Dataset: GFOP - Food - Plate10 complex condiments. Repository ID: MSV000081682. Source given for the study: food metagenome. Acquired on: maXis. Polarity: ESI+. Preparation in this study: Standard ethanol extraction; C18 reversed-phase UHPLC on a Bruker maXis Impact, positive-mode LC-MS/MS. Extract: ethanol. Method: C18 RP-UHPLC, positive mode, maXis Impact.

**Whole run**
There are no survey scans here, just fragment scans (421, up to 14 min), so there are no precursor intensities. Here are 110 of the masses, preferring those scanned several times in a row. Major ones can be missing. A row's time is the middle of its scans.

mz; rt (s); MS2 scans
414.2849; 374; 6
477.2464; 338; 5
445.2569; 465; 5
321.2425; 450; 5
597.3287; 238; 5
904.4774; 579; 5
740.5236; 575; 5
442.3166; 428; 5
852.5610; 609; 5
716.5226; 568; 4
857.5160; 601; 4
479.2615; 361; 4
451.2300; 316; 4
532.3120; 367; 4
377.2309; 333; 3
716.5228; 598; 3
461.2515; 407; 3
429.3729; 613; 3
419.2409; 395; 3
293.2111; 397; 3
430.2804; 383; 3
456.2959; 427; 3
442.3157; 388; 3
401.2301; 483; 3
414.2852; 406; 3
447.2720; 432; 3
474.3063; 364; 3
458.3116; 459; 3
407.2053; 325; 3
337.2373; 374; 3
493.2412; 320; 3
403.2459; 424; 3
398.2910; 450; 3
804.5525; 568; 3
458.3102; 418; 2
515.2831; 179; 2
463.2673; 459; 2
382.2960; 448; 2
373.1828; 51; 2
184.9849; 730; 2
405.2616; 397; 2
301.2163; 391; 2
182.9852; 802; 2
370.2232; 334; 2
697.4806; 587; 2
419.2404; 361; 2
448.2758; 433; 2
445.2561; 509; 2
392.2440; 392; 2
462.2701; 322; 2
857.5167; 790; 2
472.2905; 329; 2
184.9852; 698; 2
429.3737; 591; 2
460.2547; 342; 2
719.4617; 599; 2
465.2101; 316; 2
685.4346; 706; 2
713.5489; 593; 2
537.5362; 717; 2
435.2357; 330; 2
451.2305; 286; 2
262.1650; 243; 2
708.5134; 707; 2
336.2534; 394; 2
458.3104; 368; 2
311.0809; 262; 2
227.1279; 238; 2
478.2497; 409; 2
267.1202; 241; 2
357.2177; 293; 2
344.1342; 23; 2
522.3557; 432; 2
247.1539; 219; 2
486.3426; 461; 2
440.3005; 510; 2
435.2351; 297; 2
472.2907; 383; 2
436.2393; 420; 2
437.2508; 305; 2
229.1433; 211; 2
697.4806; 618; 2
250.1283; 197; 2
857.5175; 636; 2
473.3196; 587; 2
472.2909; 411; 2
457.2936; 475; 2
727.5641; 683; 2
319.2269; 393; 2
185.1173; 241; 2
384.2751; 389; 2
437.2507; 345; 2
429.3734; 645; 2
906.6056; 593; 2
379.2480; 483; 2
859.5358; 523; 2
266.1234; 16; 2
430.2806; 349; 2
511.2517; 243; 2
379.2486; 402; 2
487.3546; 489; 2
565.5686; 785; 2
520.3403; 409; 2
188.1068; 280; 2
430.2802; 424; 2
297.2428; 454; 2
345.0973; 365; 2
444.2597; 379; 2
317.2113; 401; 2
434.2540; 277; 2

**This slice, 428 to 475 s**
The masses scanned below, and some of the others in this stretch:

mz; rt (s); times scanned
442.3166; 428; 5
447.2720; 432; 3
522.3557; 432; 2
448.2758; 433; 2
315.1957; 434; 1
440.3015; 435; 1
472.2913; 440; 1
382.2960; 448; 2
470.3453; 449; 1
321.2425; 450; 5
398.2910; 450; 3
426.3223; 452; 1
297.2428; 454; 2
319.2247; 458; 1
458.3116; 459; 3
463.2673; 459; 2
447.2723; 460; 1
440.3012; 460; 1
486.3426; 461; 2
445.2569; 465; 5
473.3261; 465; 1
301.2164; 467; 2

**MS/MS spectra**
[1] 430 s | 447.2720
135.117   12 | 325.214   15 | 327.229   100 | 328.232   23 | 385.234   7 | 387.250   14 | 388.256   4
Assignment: C24H40NaO6+; most likely C24H40O6 as [M+Na]+. No structure assigned. Confidence 0.80.
Peaks:
  327.229 = C20H32NaO2+
  385.234 = C22H34NaO4+ loss of C2H6O2
  387.250 = C22H36NaO4+ loss of C2H4O2

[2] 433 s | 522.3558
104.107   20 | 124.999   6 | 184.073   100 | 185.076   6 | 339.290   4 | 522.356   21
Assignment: Lipid: LPC 18:1 (C26H52NO7P, [M+H]+).
Peaks:
  104.107 = C5H14NO+
  124.999 = C2H6O4P+
  184.073 = C5H15NO4P+
  339.290 = C21H39O3+
  522.356 = precursor

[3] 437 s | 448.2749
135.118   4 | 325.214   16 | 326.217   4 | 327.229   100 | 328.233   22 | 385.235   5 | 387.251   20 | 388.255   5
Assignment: C24H40NaO6+; most likely C24H40O6 as [M+Na]+. No structure assigned. Confidence 0.73. Likely class: Prenol lipids. What was isolated is the M+1 isotope of that ion.

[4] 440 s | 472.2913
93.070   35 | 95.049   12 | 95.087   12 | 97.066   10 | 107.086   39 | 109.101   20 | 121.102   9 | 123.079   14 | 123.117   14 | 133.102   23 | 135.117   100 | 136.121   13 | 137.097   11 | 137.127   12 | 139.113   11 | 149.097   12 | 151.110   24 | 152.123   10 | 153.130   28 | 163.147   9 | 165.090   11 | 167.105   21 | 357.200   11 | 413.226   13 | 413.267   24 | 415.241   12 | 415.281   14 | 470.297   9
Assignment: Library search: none. No formula scored well. Fragments with one fitting formula: 109.101 C8H13+, 107.086 C8H11+, 93.070 C7H9+.

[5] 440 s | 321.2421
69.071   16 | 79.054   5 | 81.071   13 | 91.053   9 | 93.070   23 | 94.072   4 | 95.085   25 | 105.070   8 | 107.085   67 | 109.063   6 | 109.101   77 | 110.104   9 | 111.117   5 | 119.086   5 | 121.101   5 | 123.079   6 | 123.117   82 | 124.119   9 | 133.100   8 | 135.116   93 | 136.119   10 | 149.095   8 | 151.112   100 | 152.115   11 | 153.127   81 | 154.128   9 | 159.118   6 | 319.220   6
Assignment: The ion is C20H33O3+. Confidence 1.00.
Peaks:
  79.054 = C6H7+
  81.071 = C6H9+
  91.053 = C7H7+
  93.070 = C7H9+
  95.085 = C7H11+
  105.070 = C8H9+
  107.085 = C8H11+
  109.101 = C8H13+
  111.117 = C8H15+
  123.079 = C8H11O+
  149.095 = C10H13O+

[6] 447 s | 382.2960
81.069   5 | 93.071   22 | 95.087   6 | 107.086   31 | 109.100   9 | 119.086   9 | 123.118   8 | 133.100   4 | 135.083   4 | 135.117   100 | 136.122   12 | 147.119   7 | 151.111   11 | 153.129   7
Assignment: Tentative composition C22H40NO4+. A better scan would help confirm this. Confidence 0.76.
Peaks:
  81.069 = C6H9+
  93.071 = C7H9+
  107.086 = C8H11+
  109.100 = C8H13+
  119.086 = C9H11+

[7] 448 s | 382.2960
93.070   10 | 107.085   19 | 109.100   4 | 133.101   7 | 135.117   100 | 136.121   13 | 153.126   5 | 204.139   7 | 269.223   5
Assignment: C22H40NO4+; most likely C22H36O4 as [M+NH4]+. No structure assigned. Confidence 0.95.
Peaks:
  93.070 = C7H9+
  107.085 = C8H11+
  109.100 = C8H13+
  204.139 = C13H18NO+

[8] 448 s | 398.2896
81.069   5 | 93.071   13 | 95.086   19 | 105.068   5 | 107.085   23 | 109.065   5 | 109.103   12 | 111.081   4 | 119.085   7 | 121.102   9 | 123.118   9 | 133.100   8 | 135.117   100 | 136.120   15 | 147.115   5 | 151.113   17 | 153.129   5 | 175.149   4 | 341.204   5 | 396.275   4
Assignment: C22H40NO5+; most likely C22H36O5 as [M+NH4]+. No structure assigned. Confidence 0.95.
Peaks:
  81.069 = C6H9+
  95.086 = C7H11+
  107.085 = C8H11+
  109.065 = C7H9O+
  111.081 = C7H11O+
  119.085 = C9H11+
  175.149 = C13H19+

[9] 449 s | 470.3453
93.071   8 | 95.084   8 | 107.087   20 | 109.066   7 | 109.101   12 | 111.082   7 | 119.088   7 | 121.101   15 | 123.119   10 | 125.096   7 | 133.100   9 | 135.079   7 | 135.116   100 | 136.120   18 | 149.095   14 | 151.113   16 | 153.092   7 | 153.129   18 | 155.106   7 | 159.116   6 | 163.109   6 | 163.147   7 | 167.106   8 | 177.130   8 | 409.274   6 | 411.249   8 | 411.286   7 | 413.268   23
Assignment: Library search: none. No formula scored well. Fragments with one fitting formula: 159.116 C12H15+, 109.101 C8H13+, 109.066 C7H9O+, 93.071 C7H9+.

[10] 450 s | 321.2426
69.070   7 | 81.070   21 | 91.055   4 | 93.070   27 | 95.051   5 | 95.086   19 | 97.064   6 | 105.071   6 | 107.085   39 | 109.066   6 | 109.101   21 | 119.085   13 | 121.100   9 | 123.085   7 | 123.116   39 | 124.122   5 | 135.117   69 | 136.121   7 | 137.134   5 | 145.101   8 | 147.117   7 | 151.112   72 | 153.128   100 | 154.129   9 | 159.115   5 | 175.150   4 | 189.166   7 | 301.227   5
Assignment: C20H33O3+; most likely C20H32O3 as [M+H]+. No structure assigned. Confidence 0.79.
Peaks:
  69.070 = C5H9+
  81.070 = C6H9+
  91.055 = C7H7+
  93.070 = C7H9+
  95.086 = C7H11+
  97.064 = C6H9O+
  107.085 = C8H11+
  109.101 = C8H13+
  119.085 = C9H11+
  145.101 = C11H13+
  147.117 = C11H15+

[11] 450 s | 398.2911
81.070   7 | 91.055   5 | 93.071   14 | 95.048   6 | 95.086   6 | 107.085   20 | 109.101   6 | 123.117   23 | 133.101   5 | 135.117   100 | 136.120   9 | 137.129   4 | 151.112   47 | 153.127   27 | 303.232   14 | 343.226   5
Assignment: C22H40NO5+; most likely C22H36O5 as [M+NH4]+. No structure assigned. Confidence 0.95.
Peaks:
  81.070 = C6H9+
  95.086 = C7H11+
  107.085 = C8H11+
  109.101 = C8H13+
  303.232 = C20H31O2+

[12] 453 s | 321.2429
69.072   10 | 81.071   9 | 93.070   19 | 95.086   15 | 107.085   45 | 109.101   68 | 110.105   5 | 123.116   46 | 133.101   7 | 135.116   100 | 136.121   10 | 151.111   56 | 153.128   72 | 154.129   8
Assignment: C20H33O3+; most likely C20H32O3 as [M+H]+. No structure assigned. Confidence 0.80.
Peaks:
  81.071 = C6H9+
  93.070 = C7H9+
  95.086 = C7H11+
  107.085 = C8H11+
  109.101 = C8H13+

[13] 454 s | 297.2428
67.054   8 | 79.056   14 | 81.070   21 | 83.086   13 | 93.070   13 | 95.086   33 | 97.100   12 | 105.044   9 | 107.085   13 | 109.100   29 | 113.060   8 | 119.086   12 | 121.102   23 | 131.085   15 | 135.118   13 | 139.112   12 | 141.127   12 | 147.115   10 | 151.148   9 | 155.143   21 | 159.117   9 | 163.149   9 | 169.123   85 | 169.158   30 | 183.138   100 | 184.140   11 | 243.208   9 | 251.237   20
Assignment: The ion is C18H33O3+. Confidence 1.00.
Peaks:
  67.054 = C5H7+
  81.070 = C6H9+
  83.086 = C6H11+
  93.070 = C7H9+
  95.086 = C7H11+
  107.085 = C8H11+
  109.100 = C8H13+
  113.060 = C6H9O2+
  119.086 = C9H11+
  131.085 = C10H11+
  139.112 = C9H15O+
  141.127 = C9H17O+
  151.148 = C11H19+
  155.143 = C10H19O+
  159.117 = C12H15+
  163.149 = C12H19+
  169.123 = C10H17O2+
  169.158 = C11H21O+
  183.138 = C11H19O2+
  251.237 = C17H31O+ loss of CH2O2

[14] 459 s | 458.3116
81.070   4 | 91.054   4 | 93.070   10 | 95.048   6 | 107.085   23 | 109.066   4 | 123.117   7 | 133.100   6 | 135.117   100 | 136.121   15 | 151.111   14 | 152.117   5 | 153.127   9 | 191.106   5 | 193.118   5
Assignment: C24H44NO7+; most likely C24H40O7 as [M+NH4]+. No structure assigned. Confidence 0.88.
Peaks:
  81.070 = C6H9+
  91.054 = C7H7+
  93.070 = C7H9+
  95.048 = C6H7O+
  107.085 = C8H11+
  109.066 = C7H9O+
  191.106 = C12H15O2+

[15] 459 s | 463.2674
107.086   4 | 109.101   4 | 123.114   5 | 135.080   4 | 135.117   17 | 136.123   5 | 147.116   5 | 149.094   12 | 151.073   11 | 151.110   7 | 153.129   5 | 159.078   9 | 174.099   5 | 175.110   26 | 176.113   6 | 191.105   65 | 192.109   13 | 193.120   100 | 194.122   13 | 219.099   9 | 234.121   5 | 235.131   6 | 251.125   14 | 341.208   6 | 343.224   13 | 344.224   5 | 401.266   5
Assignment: Comes out with scan 14, and together they fit one molecule, C24H40O7, as [M+NH4]+ there and [M+Na]+ here. That would make the ion C24H40NaO7+.
Peaks:
  107.086 = C8H11+
  109.101 = C8H13+
  135.080 = C9H11O+
  147.116 = C11H15+
  149.094 = C8H14NaO+
  151.073 = C7H12NaO2+
  159.078 = C9H12NaO+
  175.110 = C10H16NaO+
  191.105 = C10H16NaO2+
  193.120 = C10H18NaO2+
  219.099 = C11H16NaO3+
  235.131 = C12H20NaO3+
  251.125 = C12H20NaO4+
  341.208 = C20H30NaO3+
  401.266 = C23H38NaO4+ loss of CH2O3

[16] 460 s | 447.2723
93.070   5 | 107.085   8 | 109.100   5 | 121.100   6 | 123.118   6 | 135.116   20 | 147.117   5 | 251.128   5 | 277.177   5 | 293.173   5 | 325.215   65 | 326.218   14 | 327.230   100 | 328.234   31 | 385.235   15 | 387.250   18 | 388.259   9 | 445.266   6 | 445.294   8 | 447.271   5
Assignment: C24H40NaO6+; most likely C24H40O6 as [M+Na]+. No structure assigned. Confidence 0.79. Likely class: Prenol lipids.
Peaks:
  93.070 = C7H9+
  107.085 = C8H11+
  147.117 = C11H15+
  251.128 = C14H19O4+
  277.177 = C15H26NaO3+
  387.250 = C22H36NaO4+ loss of C2H4O2

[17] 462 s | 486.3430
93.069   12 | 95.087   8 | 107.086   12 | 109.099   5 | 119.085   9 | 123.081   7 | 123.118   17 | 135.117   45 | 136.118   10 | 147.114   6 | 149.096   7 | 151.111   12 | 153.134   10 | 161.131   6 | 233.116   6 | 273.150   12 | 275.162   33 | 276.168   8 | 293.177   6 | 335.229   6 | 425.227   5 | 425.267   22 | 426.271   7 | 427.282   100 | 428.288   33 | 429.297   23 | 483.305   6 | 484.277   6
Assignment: C26H48NO7+; most likely C26H44O7 as [M+NH4]+. No structure assigned. Some main peaks are unassigned, so the spectrum may be mixed.

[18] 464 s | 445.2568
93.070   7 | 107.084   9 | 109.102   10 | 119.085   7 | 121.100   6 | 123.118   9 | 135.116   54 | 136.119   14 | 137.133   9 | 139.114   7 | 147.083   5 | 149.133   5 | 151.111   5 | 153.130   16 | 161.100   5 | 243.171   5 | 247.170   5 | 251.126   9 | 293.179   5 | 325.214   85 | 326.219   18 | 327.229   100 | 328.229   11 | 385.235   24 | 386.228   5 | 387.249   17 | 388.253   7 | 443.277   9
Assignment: C24H38NaO6+; most likely C24H38O6 as [M+Na]+. No structure assigned. Confidence 0.94.
Peaks:
  93.070 = C7H9+
  119.085 = C9H11+
  137.133 = C10H17+
  243.171 = C15H24NaO+
  247.170 = C16H23O2+
  327.229 = C20H32NaO2+
  385.235 = C22H34NaO4+ loss of C2H4O2
  387.249 = C22H36NaO4+ loss of C2H2O2

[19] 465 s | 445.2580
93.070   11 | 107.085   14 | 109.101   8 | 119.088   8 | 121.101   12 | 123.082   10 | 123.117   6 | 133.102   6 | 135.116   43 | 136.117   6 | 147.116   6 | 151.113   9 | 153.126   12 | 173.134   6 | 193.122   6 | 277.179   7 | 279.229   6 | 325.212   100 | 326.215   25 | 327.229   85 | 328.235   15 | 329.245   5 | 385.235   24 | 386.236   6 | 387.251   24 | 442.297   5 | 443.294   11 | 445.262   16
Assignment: C24H38NaO6+; most likely C24H38O6 as [M+Na]+. No structure assigned. Confidence 0.94.
Peaks:
  93.070 = C7H9+
  107.085 = C8H11+
  109.101 = C8H13+
  147.116 = C11H15+
  193.122 = C12H17O2+
  279.229 = C16H32NaO2+
  325.212 = C20H30NaO2+
  327.229 = C20H32NaO2+
  328.235 = C20H33NaO2+•
  385.235 = C22H34NaO4+ loss of C2H4O2

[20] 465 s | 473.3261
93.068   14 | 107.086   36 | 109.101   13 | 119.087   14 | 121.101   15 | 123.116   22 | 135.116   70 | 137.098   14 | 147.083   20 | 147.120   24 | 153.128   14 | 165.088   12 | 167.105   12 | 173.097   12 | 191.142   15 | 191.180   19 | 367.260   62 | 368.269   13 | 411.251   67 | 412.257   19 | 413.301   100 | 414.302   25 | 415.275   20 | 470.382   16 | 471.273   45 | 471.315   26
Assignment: Tentative composition C29H45O5+.

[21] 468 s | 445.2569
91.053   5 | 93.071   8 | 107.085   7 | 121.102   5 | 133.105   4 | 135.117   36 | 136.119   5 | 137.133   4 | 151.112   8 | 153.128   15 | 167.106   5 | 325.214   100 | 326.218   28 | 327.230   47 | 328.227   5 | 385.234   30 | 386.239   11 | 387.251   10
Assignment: C24H38NaO6+; most likely C24H38O6 as [M+Na]+. No structure assigned. Confidence 0.95.
Peaks:
  91.053 = C7H7+
  107.085 = C8H11+
  137.133 = C10H17+
  167.106 = C10H15O2+
  385.234 = C22H34NaO4+ loss of C2H4O2

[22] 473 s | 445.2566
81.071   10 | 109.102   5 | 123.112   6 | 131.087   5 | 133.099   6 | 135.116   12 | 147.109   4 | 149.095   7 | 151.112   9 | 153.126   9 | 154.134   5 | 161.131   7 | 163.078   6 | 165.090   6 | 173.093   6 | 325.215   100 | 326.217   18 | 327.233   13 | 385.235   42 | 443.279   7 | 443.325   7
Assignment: C24H38NaO6+; most likely C24H38O6 as [M+Na]+. No structure assigned. Confidence 0.91.
Peaks:
  161.131 = C12H17+
  165.090 = C10H13O2+
  173.093 = C10H14NaO+
  327.233 = C22H31O2+
  385.235 = C22H34NaO4+ loss of C2H4O2

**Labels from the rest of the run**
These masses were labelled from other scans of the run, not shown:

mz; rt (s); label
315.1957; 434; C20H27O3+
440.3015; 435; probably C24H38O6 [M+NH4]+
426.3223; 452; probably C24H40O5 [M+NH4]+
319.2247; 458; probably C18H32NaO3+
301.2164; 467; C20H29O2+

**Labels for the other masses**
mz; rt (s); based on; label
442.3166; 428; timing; probably [M+NH4]+ of the molecule that gives 447.2720 (C24H40O6)
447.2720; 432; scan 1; probably C24H40O6 [M+Na]+
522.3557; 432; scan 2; LPC 18:1, C26H52NO7P [M+H]+
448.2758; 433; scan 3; perhaps an isotope peak of C24H40NaO6+
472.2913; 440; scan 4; unassigned
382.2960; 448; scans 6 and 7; probably C22H36O4 [M+NH4]+
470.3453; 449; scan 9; unassigned
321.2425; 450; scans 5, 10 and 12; probably C20H32O3 [M+H]+
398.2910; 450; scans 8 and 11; probably C22H36O5 [M+NH4]+
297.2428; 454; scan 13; C18H33O3+
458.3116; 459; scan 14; probably C24H40O7 [M+NH4]+
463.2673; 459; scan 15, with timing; probably [M+Na]+ of the molecule that gives 458.3116 (C24H40O7)
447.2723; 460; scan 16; probably C24H40O6 [M+Na]+
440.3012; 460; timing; probably [M+NH4]+ of the molecule that gives 445.2569 (C24H38O6)
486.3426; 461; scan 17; probably C26H44O7 [M+NH4]+ (the spectrum may be mixed)
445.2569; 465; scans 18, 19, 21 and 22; probably C24H38O6 [M+Na]+
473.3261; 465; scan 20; tentatively C29H45O5+

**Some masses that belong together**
- At 432 s, 2 masses probably come from one molecule, C24H40O6: 447.2720 [M+Na]+ and 442.3166 [M+NH4]+.
- At 459 s, 2 masses probably come from one molecule, C24H40O7: 458.3116 [M+NH4]+ and 463.2673 [M+Na]+.
- At 465 s, 2 masses probably come from one molecule, C24H38O6: 445.2569 [M+Na]+ and 440.3012 [M+NH4]+.